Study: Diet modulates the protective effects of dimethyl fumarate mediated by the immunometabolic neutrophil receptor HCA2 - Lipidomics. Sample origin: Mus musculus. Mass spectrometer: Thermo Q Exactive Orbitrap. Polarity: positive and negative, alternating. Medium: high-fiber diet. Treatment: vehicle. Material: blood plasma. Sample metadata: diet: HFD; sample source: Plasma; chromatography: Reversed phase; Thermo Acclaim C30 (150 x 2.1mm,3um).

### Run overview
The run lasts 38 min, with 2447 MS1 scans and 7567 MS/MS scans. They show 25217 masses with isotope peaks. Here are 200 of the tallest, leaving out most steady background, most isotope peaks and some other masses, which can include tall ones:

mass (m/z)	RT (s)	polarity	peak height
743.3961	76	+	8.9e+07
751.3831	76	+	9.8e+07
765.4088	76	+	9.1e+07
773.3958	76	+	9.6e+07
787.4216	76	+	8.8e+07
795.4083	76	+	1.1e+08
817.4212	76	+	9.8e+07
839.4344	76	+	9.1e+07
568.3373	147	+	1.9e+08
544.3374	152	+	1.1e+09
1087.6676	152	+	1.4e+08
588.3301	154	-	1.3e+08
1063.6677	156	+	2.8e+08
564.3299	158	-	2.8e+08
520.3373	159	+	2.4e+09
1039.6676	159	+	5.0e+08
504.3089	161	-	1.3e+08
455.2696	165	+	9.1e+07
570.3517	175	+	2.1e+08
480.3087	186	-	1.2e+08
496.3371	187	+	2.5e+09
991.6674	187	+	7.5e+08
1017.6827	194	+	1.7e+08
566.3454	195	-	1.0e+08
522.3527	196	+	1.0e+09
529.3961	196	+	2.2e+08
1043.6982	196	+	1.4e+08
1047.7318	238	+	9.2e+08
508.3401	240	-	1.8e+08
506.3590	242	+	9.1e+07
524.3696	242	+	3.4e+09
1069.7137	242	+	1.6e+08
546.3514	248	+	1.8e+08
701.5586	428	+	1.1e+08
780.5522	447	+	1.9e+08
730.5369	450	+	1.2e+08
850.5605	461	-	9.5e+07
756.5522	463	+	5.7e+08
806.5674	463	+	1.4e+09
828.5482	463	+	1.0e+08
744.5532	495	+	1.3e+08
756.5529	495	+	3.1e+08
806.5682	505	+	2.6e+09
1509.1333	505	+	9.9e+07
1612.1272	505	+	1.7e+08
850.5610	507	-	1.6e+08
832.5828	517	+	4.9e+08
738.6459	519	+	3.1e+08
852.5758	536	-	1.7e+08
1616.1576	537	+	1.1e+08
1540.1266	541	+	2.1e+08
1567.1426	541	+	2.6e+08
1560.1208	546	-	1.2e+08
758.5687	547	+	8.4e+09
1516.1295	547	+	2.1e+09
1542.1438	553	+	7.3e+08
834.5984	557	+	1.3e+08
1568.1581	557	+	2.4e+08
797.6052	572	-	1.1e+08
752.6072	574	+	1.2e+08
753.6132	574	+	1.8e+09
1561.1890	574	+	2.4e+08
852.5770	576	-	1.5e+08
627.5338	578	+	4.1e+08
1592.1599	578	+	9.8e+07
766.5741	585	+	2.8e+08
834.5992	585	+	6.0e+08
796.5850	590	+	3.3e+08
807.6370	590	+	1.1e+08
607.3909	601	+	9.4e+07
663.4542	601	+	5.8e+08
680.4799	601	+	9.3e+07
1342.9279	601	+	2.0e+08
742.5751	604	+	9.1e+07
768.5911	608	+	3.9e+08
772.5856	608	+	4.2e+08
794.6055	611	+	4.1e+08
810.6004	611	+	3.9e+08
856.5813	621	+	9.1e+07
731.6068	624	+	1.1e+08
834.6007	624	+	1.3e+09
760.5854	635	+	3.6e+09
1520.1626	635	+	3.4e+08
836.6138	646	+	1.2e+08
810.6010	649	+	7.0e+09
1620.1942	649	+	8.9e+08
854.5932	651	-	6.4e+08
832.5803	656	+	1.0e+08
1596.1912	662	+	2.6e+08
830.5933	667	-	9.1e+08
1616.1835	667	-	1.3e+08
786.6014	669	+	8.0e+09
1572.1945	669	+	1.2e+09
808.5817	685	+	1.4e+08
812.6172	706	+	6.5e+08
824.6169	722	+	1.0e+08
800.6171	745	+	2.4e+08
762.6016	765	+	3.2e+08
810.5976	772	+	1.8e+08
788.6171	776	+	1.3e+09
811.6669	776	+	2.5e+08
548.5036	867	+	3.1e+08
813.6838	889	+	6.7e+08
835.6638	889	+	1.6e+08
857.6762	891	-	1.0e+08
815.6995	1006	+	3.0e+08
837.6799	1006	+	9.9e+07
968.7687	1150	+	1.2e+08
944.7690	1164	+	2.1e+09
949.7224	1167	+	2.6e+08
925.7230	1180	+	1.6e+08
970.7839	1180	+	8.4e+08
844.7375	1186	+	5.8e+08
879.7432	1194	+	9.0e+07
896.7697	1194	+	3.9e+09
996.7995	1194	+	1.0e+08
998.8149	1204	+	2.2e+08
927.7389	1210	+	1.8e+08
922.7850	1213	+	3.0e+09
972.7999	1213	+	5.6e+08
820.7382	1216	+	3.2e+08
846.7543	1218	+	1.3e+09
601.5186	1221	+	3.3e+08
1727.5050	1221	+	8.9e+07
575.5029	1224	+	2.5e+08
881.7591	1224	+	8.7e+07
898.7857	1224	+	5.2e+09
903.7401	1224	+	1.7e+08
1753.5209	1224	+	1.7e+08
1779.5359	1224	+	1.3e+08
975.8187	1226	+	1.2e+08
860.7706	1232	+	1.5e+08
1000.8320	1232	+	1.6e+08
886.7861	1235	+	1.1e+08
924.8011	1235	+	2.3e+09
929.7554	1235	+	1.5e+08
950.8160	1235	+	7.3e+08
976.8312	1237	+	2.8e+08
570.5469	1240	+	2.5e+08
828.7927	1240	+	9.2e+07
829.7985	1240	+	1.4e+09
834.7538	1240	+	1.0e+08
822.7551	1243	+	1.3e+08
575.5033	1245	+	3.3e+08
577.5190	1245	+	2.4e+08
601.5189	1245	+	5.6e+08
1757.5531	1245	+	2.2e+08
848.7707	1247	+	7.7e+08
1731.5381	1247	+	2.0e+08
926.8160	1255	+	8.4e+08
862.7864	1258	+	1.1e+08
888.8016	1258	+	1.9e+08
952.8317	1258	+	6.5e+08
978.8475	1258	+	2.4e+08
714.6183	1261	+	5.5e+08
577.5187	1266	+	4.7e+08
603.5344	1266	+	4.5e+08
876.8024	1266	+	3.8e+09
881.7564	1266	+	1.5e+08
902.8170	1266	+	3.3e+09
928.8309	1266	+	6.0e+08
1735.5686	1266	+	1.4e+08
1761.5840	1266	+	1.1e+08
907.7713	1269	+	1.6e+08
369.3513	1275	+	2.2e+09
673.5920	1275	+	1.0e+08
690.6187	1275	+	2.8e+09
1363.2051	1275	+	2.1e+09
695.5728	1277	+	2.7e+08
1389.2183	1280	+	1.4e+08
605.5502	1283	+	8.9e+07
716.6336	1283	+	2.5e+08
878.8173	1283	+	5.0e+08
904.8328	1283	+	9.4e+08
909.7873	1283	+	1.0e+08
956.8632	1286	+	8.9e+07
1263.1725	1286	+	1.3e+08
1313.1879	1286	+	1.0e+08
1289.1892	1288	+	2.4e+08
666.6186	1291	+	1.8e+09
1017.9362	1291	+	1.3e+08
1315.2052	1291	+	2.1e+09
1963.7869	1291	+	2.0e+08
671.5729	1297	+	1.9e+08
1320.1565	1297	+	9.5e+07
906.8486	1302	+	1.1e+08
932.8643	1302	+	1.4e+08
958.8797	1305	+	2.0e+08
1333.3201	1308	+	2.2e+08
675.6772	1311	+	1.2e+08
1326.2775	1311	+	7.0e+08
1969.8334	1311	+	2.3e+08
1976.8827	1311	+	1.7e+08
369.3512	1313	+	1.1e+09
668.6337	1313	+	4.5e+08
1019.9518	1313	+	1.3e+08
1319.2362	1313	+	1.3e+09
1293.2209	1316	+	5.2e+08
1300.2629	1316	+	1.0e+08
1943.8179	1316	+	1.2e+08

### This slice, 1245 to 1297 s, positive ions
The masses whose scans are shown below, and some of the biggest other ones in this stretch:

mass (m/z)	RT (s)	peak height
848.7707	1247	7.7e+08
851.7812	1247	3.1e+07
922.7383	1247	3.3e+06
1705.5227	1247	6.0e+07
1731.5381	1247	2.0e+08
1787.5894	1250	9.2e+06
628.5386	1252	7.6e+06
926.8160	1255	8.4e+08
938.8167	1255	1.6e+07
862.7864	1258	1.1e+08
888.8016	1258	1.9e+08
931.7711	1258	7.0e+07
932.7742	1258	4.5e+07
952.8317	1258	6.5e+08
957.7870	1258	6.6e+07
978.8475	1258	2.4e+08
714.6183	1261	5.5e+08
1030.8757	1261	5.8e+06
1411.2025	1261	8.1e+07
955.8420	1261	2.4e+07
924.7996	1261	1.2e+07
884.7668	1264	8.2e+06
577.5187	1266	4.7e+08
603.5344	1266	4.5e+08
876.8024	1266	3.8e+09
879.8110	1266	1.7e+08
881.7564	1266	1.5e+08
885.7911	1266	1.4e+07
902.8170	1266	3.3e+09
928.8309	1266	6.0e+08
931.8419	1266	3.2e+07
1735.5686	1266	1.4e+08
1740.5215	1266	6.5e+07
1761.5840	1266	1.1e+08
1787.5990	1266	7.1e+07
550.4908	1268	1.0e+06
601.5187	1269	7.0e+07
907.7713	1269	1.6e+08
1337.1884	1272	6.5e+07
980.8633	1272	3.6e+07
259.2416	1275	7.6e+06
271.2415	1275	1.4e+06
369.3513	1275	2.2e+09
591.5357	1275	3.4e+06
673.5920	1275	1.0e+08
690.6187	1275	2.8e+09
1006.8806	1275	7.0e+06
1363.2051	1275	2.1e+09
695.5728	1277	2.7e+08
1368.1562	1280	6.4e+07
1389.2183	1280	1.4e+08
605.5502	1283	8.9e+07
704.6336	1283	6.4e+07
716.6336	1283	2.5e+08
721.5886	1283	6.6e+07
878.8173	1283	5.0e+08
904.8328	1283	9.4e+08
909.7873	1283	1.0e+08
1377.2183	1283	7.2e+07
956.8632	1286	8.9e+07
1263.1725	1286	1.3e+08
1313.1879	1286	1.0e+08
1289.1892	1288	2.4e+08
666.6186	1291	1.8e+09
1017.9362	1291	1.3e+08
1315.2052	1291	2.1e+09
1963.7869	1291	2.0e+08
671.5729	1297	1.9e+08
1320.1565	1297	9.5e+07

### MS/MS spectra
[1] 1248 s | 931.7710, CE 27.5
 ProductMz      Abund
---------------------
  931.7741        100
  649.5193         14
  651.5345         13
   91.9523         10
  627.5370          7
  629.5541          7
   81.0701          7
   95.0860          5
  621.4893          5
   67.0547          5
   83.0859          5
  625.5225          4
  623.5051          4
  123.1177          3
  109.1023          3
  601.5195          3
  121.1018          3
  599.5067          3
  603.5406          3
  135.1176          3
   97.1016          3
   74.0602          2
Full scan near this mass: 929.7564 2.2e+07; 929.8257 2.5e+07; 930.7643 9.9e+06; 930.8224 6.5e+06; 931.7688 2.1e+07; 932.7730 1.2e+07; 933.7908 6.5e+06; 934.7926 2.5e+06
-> C59H104NaO6+; most likely C59H104O6 as [M+Na]+. No structure assigned. Likely class: Glycerolipids.
Peak formulas, by exact mass: 931.7741 = C59H104NaO6+ precursor; 603.5406 = C39H71O4+; 135.1176 = C10H15+; 123.1177 = C9H15+; 121.1018 = C9H13+; 109.1023 = C8H13+; 97.1016 = C7H13+; 95.0860 = C7H11+; 83.0859 = C6H11+; 81.0701 = C6H9+; 67.0547 = C5H7+

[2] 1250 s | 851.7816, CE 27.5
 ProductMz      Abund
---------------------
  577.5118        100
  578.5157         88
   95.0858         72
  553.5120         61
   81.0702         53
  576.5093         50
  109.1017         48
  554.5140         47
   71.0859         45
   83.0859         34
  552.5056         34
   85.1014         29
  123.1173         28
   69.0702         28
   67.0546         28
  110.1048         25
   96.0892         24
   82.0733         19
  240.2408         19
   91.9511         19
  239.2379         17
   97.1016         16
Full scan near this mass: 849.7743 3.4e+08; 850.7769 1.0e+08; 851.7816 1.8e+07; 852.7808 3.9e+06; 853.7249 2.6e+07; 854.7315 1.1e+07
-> Tentative composition C52H103N2O6+. This ion alone may not settle the call.
Peak formulas, by exact mass: 578.5157 = C36H68NO4+; 577.5118 = C36H67NO4+•; 554.5140 = C34H68NO4+; 239.2379 = C16H31O+; 123.1173 = C9H15+; 109.1017 = C8H13+; 97.1016 = C7H13+; 95.0858 = C7H11+; 85.1014 = C6H13+; 83.0859 = C6H11+; 81.0702 = C6H9+; 71.0859 = C5H11+; 69.0702 = C5H9+; 67.0546 = C5H7+

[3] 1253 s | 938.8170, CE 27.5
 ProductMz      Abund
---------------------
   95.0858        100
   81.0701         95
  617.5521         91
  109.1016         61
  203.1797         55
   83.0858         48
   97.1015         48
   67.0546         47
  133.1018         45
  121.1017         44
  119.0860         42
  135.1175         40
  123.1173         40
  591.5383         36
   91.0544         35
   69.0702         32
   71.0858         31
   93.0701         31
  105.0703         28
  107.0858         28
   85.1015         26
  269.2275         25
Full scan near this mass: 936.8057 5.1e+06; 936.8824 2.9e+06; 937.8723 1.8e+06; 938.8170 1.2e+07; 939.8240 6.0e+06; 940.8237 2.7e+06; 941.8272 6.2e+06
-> The ion is C60H108NO6+. Likely class: Glycerolipids.
Peak formulas, by exact mass: 617.5521 = C40H73O4+; 591.5383 = C38H71O4+; 269.2275 = C20H29+; 203.1797 = C15H23+; 135.1175 = C10H15+; 133.1018 = C10H13+; 123.1173 = C9H15+; 121.1017 = C9H13+; 119.0860 = C9H11+; 109.1016 = C8H13+; 107.0858 = C8H11+; 105.0703 = C8H9+; 97.1015 = C7H13+; 95.0858 = C7H11+; 93.0701 = C7H9+; 91.0544 = C7H7+; 85.1015 = C6H13+; 83.0858 = C6H11+; 81.0701 = C6H9+; 71.0858 = C5H11+; 69.0702 = C5H9+; 67.0546 = C5H7+

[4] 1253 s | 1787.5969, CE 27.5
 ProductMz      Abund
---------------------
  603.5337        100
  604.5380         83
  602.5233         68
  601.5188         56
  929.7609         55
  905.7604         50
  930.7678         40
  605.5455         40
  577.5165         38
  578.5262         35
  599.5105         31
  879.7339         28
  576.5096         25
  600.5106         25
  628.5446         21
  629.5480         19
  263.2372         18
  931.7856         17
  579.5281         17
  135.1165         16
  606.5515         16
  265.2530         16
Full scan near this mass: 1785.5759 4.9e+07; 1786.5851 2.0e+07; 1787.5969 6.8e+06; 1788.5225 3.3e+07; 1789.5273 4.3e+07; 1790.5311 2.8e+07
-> The ion is C114H212NO12+. This ion alone may not settle the call. Much of the strong signal is not assigned to this ion.

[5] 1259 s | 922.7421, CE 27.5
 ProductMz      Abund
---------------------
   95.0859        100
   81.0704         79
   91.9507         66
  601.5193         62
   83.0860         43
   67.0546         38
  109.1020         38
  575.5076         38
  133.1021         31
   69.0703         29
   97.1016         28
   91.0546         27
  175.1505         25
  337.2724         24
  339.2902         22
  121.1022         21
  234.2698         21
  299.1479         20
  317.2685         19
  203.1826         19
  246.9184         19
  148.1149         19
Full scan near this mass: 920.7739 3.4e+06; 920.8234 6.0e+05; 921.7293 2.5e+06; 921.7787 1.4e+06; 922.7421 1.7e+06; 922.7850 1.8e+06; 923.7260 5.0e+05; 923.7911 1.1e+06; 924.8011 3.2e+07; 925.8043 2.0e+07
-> Fragments with one fitting formula: 133.1021 C10H13+, 121.1022 C9H13+, 109.1020 C8H13+, 97.1016 C7H13+, 95.0859 C7H11+, 91.0546 C7H7+, 83.0860 C6H11+, 81.0704 C6H9+, 69.0703 C5H9+, 67.0546 C5H7+. The spectrum may be mixed.

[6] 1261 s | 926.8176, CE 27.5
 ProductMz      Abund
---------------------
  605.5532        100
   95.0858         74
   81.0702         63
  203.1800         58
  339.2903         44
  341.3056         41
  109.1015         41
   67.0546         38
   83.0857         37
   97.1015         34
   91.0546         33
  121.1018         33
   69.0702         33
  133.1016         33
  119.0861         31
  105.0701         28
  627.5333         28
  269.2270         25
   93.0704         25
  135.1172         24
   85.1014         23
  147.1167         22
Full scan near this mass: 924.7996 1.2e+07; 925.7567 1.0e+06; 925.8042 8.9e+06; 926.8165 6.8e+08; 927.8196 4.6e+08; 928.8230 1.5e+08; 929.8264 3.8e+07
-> This mass peaks at the same time as that of scan 1, and together they fit one molecule, C59H104O6, as [M+Na]+ there and [M+NH4]+ here. triacylglycerol; TG 56:5; C59H104O6; [M+NH4]+. Sum composition; the individual chains are not resolved.
Peak formulas, by exact mass: 627.5333 = C41H71O4+; 605.5532 = C39H73O4+; 341.3056 = C21H41O3+; 339.2903 = C21H39O3+; 269.2270 = C20H29+; 203.1800 = C15H23+; 147.1167 = C11H15+; 135.1172 = C10H15+; 133.1016 = C10H13+; 121.1018 = C9H13+; 119.0861 = C9H11+; 109.1015 = C8H13+; 105.0701 = C8H9+; 97.1015 = C7H13+; 95.0858 = C7H11+; 93.0704 = C7H9+; 91.0546 = C7H7+; 85.1014 = C6H13+; 83.0857 = C6H11+; 81.0702 = C6H9+; 69.0702 = C5H9+; 67.0546 = C5H7+

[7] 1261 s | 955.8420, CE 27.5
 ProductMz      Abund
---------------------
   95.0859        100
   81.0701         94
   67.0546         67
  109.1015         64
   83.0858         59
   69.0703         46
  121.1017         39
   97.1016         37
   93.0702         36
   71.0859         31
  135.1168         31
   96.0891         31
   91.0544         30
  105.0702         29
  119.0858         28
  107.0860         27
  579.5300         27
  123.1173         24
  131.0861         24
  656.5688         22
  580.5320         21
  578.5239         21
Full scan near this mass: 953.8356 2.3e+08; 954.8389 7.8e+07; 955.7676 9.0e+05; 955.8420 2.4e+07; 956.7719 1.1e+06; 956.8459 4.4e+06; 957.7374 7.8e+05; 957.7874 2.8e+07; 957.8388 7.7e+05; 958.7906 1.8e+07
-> The ion is C60H111N2O6+. This ion alone may not settle the call.
Peak formulas, by exact mass: 580.5320 = C36H70NO4+; 579.5300 = C39H67N2O+; 135.1168 = C10H15+; 131.0861 = C10H11+; 123.1173 = C9H15+; 121.1017 = C9H13+; 119.0858 = C9H11+; 109.1015 = C8H13+; 107.0860 = C8H11+; 105.0702 = C8H9+; 97.1016 = C7H13+; 95.0859 = C7H11+; 93.0702 = C7H9+; 91.0544 = C7H7+; 83.0858 = C6H11+; 81.0701 = C6H9+; 71.0859 = C5H11+; 69.0703 = C5H9+; 67.0546 = C5H7+

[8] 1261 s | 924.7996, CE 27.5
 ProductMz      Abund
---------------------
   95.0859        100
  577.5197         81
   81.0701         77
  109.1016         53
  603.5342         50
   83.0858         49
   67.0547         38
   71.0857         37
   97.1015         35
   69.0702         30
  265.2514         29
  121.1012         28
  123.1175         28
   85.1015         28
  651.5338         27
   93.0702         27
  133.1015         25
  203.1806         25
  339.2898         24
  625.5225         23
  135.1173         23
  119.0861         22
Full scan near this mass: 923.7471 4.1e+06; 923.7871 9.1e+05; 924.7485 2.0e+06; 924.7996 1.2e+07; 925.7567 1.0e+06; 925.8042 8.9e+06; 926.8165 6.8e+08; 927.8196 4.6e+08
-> Tentative composition C59H106NO6+.
Peak formulas, by exact mass: 651.5338 = C43H71O4+; 625.5225 = C41H69O4+; 603.5342 = C39H71O4+; 577.5197 = C37H69O4+; 339.2898 = C21H39O3+; 203.1806 = C15H23+; 135.1173 = C10H15+; 133.1015 = C10H13+; 123.1175 = C9H15+; 121.1012 = C9H13+; 119.0861 = C9H11+; 109.1016 = C8H13+; 97.1015 = C7H13+; 95.0859 = C7H11+; 93.0702 = C7H9+; 85.1015 = C6H13+; 83.0858 = C6H11+; 81.0701 = C6H9+; 71.0857 = C5H11+; 69.0702 = C5H9+; 67.0547 = C5H7+

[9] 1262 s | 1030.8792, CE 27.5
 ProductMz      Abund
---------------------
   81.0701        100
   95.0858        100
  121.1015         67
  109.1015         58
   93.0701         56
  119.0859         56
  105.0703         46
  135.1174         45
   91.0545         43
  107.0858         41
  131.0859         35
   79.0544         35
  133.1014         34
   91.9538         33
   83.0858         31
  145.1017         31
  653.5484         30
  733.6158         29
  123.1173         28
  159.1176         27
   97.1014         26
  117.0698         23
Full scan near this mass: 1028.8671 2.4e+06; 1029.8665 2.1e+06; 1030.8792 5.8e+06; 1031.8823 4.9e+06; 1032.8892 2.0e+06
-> C67H116NO6+; most likely C67H112O6 as [M+NH4]+. No structure assigned.
Peak formulas, by exact mass: 733.6158 = C49H81O4+; 653.5484 = C43H73O4+; 159.1176 = C12H15+; 145.1017 = C11H13+; 135.1174 = C10H15+; 133.1014 = C10H13+; 131.0859 = C10H11+; 123.1173 = C9H15+; 121.1015 = C9H13+; 119.0859 = C9H11+; 117.0698 = C9H9+; 109.1015 = C8H13+; 107.0858 = C8H11+; 105.0703 = C8H9+; 97.1014 = C7H13+; 95.0858 = C7H11+; 93.0701 = C7H9+; 91.0545 = C7H7+; 83.0858 = C6H11+; 81.0701 = C6H9+; 79.0544 = C6H7+

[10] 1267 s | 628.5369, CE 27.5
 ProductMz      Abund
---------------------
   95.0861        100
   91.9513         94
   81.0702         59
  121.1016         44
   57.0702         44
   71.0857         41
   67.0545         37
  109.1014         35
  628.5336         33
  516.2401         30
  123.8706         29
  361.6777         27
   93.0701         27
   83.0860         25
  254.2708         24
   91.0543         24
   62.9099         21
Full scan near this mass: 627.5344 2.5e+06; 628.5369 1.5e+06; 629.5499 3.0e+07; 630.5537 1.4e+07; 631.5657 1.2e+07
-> Tentative composition C41H71O4+.

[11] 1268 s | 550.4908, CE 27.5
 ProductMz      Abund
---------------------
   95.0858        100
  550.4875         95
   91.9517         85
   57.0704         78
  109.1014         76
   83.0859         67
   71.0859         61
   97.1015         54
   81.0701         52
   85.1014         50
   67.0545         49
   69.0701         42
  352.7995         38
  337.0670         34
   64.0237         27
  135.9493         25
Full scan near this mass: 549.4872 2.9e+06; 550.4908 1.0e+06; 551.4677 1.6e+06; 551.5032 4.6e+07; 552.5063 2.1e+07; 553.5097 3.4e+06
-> Tentative composition C35H65O4+.

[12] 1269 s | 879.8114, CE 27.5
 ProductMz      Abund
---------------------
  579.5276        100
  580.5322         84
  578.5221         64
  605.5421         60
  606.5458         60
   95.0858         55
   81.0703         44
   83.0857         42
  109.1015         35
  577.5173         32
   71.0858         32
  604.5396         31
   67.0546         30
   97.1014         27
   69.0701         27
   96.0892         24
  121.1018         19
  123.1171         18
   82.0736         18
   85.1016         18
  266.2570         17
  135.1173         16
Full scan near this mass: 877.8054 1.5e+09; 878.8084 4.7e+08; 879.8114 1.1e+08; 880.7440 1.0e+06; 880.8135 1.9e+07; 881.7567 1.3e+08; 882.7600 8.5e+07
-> The ion is C54H107N2O6+. This ion alone may not settle the call.
Peak formulas, by exact mass: 606.5458 = C38H72NO4+; 605.5421 = C38H71NO4+•; 580.5322 = C36H70NO4+; 135.1173 = C10H15+; 123.1171 = C9H15+; 121.1018 = C9H13+; 109.1015 = C8H13+; 97.1014 = C7H13+; 95.0858 = C7H11+; 85.1016 = C6H13+; 83.0857 = C6H11+; 81.0703 = C6H9+; 71.0858 = C5H11+; 69.0701 = C5H9+; 67.0546 = C5H7+

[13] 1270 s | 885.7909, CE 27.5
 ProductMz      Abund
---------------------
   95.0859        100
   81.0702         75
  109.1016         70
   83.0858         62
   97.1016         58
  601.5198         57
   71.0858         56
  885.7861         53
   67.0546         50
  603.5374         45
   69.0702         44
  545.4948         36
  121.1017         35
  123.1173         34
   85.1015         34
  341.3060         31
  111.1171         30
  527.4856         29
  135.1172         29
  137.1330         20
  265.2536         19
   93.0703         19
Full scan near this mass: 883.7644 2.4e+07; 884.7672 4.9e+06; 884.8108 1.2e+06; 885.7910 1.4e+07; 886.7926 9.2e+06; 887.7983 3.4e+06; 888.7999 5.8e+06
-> Level 3: C57H104O6 | [M+H]+ | TG 54:3 or isomer.
Peak formulas, by exact mass: 885.7861 = C57H105O6+ precursor; 603.5374 = C39H71O4+; 265.2536 = C18H33O+; 135.1172 = C10H15+; 123.1173 = C9H15+; 121.1017 = C9H13+; 111.1171 = C8H15+; 109.1016 = C8H13+; 97.1016 = C7H13+; 95.0859 = C7H11+; 83.0858 = C6H11+; 81.0702 = C6H9+; 69.0702 = C5H9+; 67.0546 = C5H7+

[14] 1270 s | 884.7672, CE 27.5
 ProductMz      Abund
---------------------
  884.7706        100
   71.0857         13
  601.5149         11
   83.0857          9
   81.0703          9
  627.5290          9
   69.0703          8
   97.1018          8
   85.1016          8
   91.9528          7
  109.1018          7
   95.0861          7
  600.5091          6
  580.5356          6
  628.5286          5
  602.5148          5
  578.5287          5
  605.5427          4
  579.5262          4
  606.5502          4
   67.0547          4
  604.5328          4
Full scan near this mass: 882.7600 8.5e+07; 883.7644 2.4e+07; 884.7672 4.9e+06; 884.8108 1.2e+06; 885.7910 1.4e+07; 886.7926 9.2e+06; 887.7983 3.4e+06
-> The ion is C54H103NNaO6+. This ion alone may not settle the call.
Peak formulas, by exact mass: 884.7706 = C54H103NNaO6+ precursor; 628.5286 = C38H71NNaO4+; 606.5502 = C38H72NO4+; 605.5427 = C38H71NO4+•; 601.5149 = C37H70NaO4+; 580.5356 = C36H70NO4+; 578.5287 = C38H69NNaO+; 109.1018 = C8H13+; 97.1018 = C7H13+; 95.0861 = C7H11+; 85.1016 = C6H13+; 83.0857 = C6H11+; 81.0703 = C6H9+; 71.0857 = C5H11+; 69.0703 = C5H9+; 67.0547 = C5H7+

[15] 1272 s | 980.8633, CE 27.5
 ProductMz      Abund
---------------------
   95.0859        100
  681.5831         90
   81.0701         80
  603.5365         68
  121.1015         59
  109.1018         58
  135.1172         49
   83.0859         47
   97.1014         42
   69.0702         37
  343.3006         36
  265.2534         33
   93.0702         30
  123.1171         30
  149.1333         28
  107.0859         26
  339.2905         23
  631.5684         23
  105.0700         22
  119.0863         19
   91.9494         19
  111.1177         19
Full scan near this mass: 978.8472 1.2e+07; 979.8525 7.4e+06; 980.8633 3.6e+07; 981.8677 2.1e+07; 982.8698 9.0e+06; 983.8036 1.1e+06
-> Level 3: TG 60:6 | C63H110O6 | [M+NH4]+.
Peak formulas, by exact mass: 681.5831 = C45H77O4+; 631.5684 = C41H75O4+; 603.5365 = C39H71O4+; 343.3006 = C24H39O+; 339.2905 = C21H39O3+; 265.2534 = C18H33O+; 149.1333 = C11H17+; 135.1172 = C10H15+; 123.1171 = C9H15+; 121.1015 = C9H13+; 119.0863 = C9H11+; 111.1177 = C8H15+; 109.1018 = C8H13+; 107.0859 = C8H11+; 105.0700 = C8H9+; 97.1014 = C7H13+; 95.0859 = C7H11+; 93.0702 = C7H9+; 83.0859 = C6H11+; 81.0701 = C6H9+; 69.0702 = C5H9+

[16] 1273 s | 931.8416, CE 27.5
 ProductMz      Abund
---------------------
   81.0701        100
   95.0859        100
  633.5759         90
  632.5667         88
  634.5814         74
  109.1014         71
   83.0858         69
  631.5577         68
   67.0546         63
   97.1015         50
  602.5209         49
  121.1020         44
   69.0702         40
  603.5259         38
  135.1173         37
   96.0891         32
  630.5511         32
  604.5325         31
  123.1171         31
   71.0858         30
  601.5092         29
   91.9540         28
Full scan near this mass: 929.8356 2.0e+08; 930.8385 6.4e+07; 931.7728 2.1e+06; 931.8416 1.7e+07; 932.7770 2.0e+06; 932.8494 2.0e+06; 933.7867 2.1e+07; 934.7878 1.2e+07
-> The ion is C58H111N2O6+. This ion alone may not settle the call.
Peak formulas, by exact mass: 634.5814 = C40H76NO4+; 633.5759 = C36H77N2O6+; 632.5667 = C40H74NO4+; 631.5577 = C40H73NO4+•; 630.5511 = C40H72NO4+; 604.5325 = C38H70NO4+; 603.5259 = C38H69NO4+•; 601.5092 = C38H67NO4+•; 135.1173 = C10H15+; 123.1171 = C9H15+; 121.1020 = C9H13+; 109.1014 = C8H13+; 97.1015 = C7H13+; 95.0859 = C7H11+; 83.0858 = C6H11+; 81.0701 = C6H9+; 71.0858 = C5H11+; 69.0702 = C5H9+; 67.0546 = C5H7+

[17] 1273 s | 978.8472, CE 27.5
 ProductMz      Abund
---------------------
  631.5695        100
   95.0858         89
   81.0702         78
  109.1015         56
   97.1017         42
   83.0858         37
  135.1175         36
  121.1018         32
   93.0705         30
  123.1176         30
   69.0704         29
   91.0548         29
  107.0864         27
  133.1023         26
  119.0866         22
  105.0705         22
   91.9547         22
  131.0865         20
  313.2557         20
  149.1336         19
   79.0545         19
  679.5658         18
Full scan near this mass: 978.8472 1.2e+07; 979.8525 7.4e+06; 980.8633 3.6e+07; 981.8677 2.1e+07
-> Tentative composition C63H112NO6+.
Peak formulas, by exact mass: 679.5658 = C45H75O4+; 631.5695 = C41H75O4+; 313.2557 = C22H33O+; 149.1336 = C11H17+; 135.1175 = C10H15+; 133.1023 = C10H13+; 131.0865 = C10H11+; 123.1176 = C9H15+; 121.1018 = C9H13+; 119.0866 = C9H11+; 109.1015 = C8H13+; 107.0864 = C8H11+; 105.0705 = C8H9+; 97.1017 = C7H13+; 95.0858 = C7H11+; 93.0705 = C7H9+; 91.0548 = C7H7+; 83.0858 = C6H11+; 81.0702 = C6H9+; 79.0545 = C6H7+; 69.0704 = C5H9+

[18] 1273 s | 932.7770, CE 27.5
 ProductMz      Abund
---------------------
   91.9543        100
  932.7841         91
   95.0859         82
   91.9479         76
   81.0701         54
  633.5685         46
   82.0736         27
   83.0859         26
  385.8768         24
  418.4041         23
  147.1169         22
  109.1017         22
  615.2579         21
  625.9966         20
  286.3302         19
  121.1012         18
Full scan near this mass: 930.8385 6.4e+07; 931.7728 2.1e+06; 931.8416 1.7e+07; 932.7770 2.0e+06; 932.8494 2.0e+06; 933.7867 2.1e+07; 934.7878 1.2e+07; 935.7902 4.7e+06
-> Tentative composition C59H104NaO6+. The selected precursor is its M+1 isotope peak. The spectrum may be mixed.

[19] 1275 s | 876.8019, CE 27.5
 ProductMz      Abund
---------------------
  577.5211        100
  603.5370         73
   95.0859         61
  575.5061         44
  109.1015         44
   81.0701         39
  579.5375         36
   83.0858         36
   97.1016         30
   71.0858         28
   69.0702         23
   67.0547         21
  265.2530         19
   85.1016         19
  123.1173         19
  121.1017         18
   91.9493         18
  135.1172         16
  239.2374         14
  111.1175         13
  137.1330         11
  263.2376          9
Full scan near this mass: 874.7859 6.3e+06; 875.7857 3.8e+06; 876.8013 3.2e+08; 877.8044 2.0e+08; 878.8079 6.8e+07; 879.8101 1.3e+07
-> Lipid: TG 52:2 (C55H102O6, [M+NH4]+). Only the total of carbons and double bonds is known.
Peak formulas, by exact mass: 603.5370 = C39H71O4+; 579.5375 = C37H71O4+; 577.5211 = C37H69O4+; 575.5061 = C37H67O4+; 265.2530 = C18H33O+; 263.2376 = C18H31O+; 239.2374 = C16H31O+; 137.1330 = C10H17+; 135.1172 = C10H15+; 123.1173 = C9H15+; 121.1017 = C9H13+; 111.1175 = C8H15+; 109.1015 = C8H13+; 97.1016 = C7H13+; 95.0859 = C7H11+; 85.1016 = C6H13+; 83.0858 = C6H11+; 81.0701 = C6H9+; 71.0858 = C5H11+; 69.0702 = C5H9+; 67.0547 = C5H7+

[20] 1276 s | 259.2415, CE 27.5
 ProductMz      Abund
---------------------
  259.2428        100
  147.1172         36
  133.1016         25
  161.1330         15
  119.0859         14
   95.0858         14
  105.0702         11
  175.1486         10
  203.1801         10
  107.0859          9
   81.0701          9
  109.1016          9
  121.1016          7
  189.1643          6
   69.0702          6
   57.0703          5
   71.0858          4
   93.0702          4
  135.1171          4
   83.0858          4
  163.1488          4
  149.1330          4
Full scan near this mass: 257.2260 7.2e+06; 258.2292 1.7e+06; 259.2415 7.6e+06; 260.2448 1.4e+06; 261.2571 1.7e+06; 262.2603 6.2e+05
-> The ion is C19H31+.
Peak formulas, by exact mass: 259.2428 = C19H31+ precursor; 203.1801 = C15H23+ (loss of C4H8); 189.1643 = C14H21+ (loss of C5H10); 175.1486 = C13H19+ (loss of C6H12); 163.1488 = C12H19+ (loss of C7H12); 161.1330 = C12H17+ (loss of C7H14); 149.1330 = C11H17+ (loss of C8H14); 147.1172 = C11H15+ (loss of C8H16); 135.1171 = C10H15+ (loss of C9H16); 133.1016 = C10H13+ (loss of C9H18); 121.1016 = C9H13+ (loss of C10H18); 119.0859 = C9H11+ (loss of C10H20); 109.1016 = C8H13+ (loss of C11H18); 107.0859 = C8H11+ (loss of C11H20); 105.0702 = C8H9+ (loss of C11H22); 95.0858 = C7H11+ (loss of C12H20); 93.0702 = C7H9+ (loss of C12H22); 83.0858 = C6H11+ (loss of C13H20); 81.0701 = C6H9+ (loss of C13H22); 71.0858 = C5H11+ (loss of C14H20); 69.0702 = C5H9+ (loss of C14H22); 57.0703 = C4H9+

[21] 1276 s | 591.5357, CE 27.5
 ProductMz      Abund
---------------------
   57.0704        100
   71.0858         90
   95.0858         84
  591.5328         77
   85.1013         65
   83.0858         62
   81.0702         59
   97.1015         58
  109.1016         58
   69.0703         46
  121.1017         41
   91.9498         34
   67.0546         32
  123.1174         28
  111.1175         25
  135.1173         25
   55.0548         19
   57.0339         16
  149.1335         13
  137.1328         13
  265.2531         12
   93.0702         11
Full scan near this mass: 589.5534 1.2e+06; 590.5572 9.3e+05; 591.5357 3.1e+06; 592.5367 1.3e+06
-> C38H71O4+; most likely C38H72O5 as [M+H-H2O]+. No structure assigned.
Peak formulas, by exact mass: 591.5328 = C38H71O4+ precursor; 265.2531 = C18H33O+; 149.1335 = C11H17+; 137.1328 = C10H17+; 135.1173 = C10H15+; 123.1174 = C9H15+; 121.1017 = C9H13+; 111.1175 = C8H15+; 109.1016 = C8H13+; 97.1015 = C7H13+; 95.0858 = C7H11+; 93.0702 = C7H9+; 85.1013 = C6H13+; 83.0858 = C6H11+; 81.0702 = C6H9+; 71.0858 = C5H11+; 69.0703 = C5H9+; 67.0546 = C5H7+; 57.0704 = C4H9+; 57.0339 = C3H5O+; 55.0548 = C4H7+

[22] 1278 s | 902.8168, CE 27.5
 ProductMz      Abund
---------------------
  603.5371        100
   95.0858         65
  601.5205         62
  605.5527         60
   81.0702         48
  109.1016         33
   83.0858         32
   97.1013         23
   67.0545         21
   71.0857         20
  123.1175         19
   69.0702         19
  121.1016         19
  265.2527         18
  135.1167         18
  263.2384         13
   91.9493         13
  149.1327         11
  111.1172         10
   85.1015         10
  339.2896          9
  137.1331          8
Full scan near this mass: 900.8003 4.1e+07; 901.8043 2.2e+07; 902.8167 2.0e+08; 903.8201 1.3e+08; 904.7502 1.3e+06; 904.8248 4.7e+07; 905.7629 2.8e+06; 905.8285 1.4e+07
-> Comes out with scan 13, and together they fit one molecule, C57H104O6, as [M+H]+ there and [M+NH4]+ here. [M+NH4]+ of TG 54:3, C57H104O6 (rule-based lipid annotation).
Peak formulas, by exact mass: 605.5527 = C39H73O4+; 603.5371 = C39H71O4+; 601.5205 = C39H69O4+; 339.2896 = C21H39O3+; 265.2527 = C18H33O+; 263.2384 = C18H31O+; 149.1327 = C11H17+; 137.1331 = C10H17+; 135.1167 = C10H15+; 123.1175 = C9H15+; 121.1016 = C9H13+; 111.1172 = C8H15+; 109.1016 = C8H13+; 97.1013 = C7H13+; 95.0858 = C7H11+; 85.1015 = C6H13+; 83.0858 = C6H11+; 81.0702 = C6H9+; 71.0857 = C5H11+; 69.0702 = C5H9+; 67.0545 = C5H7+

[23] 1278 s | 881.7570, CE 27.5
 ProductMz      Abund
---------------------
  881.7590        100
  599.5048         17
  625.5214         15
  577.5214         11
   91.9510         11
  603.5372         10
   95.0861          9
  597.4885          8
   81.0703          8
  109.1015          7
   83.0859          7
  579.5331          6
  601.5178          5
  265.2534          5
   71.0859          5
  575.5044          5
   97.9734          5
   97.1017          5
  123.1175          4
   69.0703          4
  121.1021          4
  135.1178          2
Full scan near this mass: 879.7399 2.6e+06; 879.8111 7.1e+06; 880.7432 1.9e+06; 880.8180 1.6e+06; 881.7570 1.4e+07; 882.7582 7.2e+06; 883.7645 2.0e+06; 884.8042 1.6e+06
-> Elutes with scan 19, and together they fit one molecule, C55H102O6, as [M+NH4]+ there and [M+Na]+ here. The ion is then C55H102NaO6+.
Peak formulas, by exact mass: 881.7590 = C55H102NaO6+ precursor; 625.5214 = C39H70NaO4+; 597.4885 = C37H66NaO4+; 265.2534 = C18H33O+; 135.1178 = C10H15+; 123.1175 = C9H15+; 121.1021 = C9H13+; 109.1015 = C8H13+; 97.1017 = C7H13+; 95.0861 = C7H11+; 83.0859 = C6H11+; 81.0703 = C6H9+; 71.0859 = C5H11+; 69.0703 = C5H9+

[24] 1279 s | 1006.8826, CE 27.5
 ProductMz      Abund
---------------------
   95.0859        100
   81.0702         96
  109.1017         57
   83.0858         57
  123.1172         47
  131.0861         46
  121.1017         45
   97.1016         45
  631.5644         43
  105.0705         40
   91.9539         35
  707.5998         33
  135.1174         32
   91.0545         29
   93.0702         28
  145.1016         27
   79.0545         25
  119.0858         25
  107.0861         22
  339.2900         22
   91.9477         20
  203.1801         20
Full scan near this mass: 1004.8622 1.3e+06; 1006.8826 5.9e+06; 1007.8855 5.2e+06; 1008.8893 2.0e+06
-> [M+NH4]+ of TG 62:7, C65H112O6 (rule-based lipid annotation).
Peak formulas, by exact mass: 707.5998 = C47H79O4+; 631.5644 = C41H75O4+; 339.2900 = C21H39O3+; 203.1801 = C15H23+; 145.1016 = C11H13+; 135.1174 = C10H15+; 131.0861 = C10H11+; 123.1172 = C9H15+; 121.1017 = C9H13+; 119.0858 = C9H11+; 109.1017 = C8H13+; 107.0861 = C8H11+; 105.0705 = C8H9+; 97.1016 = C7H13+; 95.0859 = C7H11+; 93.0702 = C7H9+; 91.0545 = C7H7+; 83.0858 = C6H11+; 81.0702 = C6H9+; 79.0545 = C6H7+

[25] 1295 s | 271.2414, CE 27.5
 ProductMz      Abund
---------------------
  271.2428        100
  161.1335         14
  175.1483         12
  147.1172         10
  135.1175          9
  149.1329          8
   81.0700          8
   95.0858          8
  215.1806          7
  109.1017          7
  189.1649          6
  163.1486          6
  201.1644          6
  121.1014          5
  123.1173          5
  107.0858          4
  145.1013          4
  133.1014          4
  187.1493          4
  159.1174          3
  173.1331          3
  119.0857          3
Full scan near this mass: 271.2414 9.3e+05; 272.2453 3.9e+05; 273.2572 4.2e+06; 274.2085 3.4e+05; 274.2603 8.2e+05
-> The ion is C20H31+.
Peak formulas, by exact mass: 271.2428 = C20H31+ precursor; 215.1806 = C16H23+ (loss of C4H8); 201.1644 = C15H21+ (loss of C5H10); 189.1649 = C14H21+ (loss of C6H10); 187.1493 = C14H19+ (loss of C6H12); 175.1483 = C13H19+ (loss of C7H12); 173.1331 = C13H17+ (loss of C7H14); 163.1486 = C12H19+ (loss of C8H12); 161.1335 = C12H17+ (loss of C8H14); 159.1174 = C12H15+ (loss of C8H16); 149.1329 = C11H17+ (loss of C9H14); 147.1172 = C11H15+ (loss of C9H16); 145.1013 = C11H13+ (loss of C9H18); 135.1175 = C10H15+ (loss of C10H16); 133.1014 = C10H13+ (loss of C10H18); 123.1173 = C9H15+ (loss of C11H16); 121.1014 = C9H13+ (loss of C11H18); 119.0857 = C9H11+ (loss of C11H20); 109.1017 = C8H13+ (loss of C12H18); 107.0858 = C8H11+ (loss of C12H20); 95.0858 = C7H11+ (loss of C13H20); 81.0700 = C6H9+ (loss of C14H22)

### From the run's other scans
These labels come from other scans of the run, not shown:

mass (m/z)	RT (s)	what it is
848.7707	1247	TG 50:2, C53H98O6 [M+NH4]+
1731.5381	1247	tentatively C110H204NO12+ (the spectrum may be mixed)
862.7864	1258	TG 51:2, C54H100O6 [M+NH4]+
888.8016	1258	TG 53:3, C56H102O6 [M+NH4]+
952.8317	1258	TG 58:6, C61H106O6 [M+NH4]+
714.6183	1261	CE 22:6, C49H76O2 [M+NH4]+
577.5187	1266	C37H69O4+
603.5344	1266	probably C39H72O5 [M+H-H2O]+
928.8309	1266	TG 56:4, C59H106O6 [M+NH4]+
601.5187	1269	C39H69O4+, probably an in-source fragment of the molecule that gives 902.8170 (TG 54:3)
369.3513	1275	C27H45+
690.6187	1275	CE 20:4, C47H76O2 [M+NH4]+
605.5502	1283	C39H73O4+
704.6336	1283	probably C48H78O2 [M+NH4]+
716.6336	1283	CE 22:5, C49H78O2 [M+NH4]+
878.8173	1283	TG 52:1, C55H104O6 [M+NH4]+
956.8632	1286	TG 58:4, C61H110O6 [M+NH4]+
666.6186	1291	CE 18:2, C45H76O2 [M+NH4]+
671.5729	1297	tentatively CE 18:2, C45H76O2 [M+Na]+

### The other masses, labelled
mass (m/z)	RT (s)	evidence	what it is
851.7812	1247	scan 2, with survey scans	probably an isotope peak of 848.7707, and not the ion that its scan alone suggests
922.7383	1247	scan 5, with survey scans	probably an isotope peak of 921.7294
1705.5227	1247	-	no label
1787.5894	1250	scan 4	probably C114H212NO12+ (the spectrum may be mixed)
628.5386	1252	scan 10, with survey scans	probably an isotope peak of 627.5343
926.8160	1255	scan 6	TG 56:5, C59H104O6 [M+NH4]+
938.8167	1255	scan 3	C60H108NO6+
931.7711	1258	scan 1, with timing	probably [M+Na]+ of the molecule that gives 926.8160 (TG 56:5)
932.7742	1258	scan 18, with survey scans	probably an isotope peak of 931.7711
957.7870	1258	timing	probably [M+Na]+ of the molecule that gives 952.8317 (TG 58:6)
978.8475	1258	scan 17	tentatively C63H112NO6+
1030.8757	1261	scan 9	probably C67H112O6 [M+NH4]+
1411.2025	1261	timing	probably [2M+NH4]+ of the molecule that gives 714.6183 (CE 22:6)
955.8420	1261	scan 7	probably C60H111N2O6+
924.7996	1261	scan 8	tentatively C59H106NO6+
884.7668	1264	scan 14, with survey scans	probably an isotope peak of 881.7564, and not the ion that its scan alone suggests
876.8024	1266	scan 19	TG 52:2, C55H102O6 [M+NH4]+
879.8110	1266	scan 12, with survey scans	probably an isotope peak of 876.8024, and not the ion that its scan alone suggests
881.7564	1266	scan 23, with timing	probably [M+Na]+ of the molecule that gives 876.8024 (TG 52:2)
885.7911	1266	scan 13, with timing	probably [M+H]+ of the molecule that gives 902.8170 (TG 54:3)
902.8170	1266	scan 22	TG 54:3, C57H104O6 [M+NH4]+
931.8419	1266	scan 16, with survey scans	probably an isotope peak of 928.8309, and not the ion that its scan alone suggests
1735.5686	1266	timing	probably [2M+NH4]+ of the molecule that gives 876.8024 (TG 52:2)
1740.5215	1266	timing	probably [2M+Na]+ of the molecule that gives 876.8024 (TG 52:2)
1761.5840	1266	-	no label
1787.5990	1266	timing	probably [2M+NH4]+ of the molecule that gives 902.8170 (TG 54:3)
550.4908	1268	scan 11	perhaps an isotope peak of C35H65O4+
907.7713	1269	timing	probably [M+Na]+ of the molecule that gives 902.8170 (TG 54:3)
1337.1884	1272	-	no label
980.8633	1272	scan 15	TG 60:6, C63H110O6 [M+NH4]+
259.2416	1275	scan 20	C19H31+
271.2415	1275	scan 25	C20H31+
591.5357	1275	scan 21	probably C38H72O5 [M+H-H2O]+
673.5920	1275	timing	probably [M+H]+ of the molecule that gives 690.6187 (CE 20:4)
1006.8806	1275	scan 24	TG 62:7, C65H112O6 [M+NH4]+
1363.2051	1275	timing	probably [2M+NH4]+ of the molecule that gives 690.6187 (CE 20:4)
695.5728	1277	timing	probably [M+Na]+ of the molecule that gives 690.6187 (CE 20:4)
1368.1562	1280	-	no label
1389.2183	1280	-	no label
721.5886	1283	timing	probably [M+Na]+ of the molecule that gives 716.6336 (CE 22:5)
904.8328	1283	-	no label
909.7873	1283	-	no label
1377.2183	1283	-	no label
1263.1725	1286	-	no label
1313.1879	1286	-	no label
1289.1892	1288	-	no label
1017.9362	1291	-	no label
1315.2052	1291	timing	probably [2M+NH4]+ of the molecule that gives 666.6186 (CE 18:2)
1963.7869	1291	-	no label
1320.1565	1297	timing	probably [2M+Na]+ of the molecule that gives 671.5729 (tentatively CE 18:2)

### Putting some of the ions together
- At 1255 s, 2 masses probably come from one molecule, TG 56:5 (C59H104O6): 926.8160 [M+NH4]+ and 931.7711 [M+Na]+.
- At 1258 s, 2 masses probably come from one molecule, TG 58:6 (C61H106O6): 952.8317 [M+NH4]+ and 957.7870 [M+Na]+.
- At 1261 s, 2 masses probably come from one molecule, CE 22:6 (C49H76O2): 714.6183 [M+NH4]+ and 1411.2025 [2M+NH4]+.
- At 1266 s, 4 masses probably come from one molecule, TG 52:2 (C55H102O6): 876.8024 [M+NH4]+, 881.7564 [M+Na]+, 1740.5215 [2M+Na]+ and 1735.5686 [2M+NH4]+.
- At 1266 s, 5 masses probably come from one molecule, TG 54:3 (C57H104O6): 902.8170 [M+NH4]+, 885.7911 [M+H]+, 907.7713 [M+Na]+, 1787.5990 [2M+NH4]+ and 601.5187 fragment.
- At 1275 s, 4 masses probably come from one molecule, CE 20:4 (C47H76O2): 690.6187 [M+NH4]+, 673.5920 [M+H]+, 695.5728 [M+Na]+ and 1363.2051 [2M+NH4]+.
- At 1283 s, 2 masses probably come from one molecule, CE 22:5 (C49H78O2): 716.6336 [M+NH4]+ and 721.5886 [M+Na]+.
- At 1291 s, 2 masses probably come from one molecule, CE 18:2 (C45H76O2): 666.6186 [M+NH4]+ and 1315.2052 [2M+NH4]+.
- At 1297 s, 2 masses probably come from one molecule, tentatively CE 18:2 (C45H76O2): 671.5729 [M+Na]+ and 1320.1565 [2M+Na]+.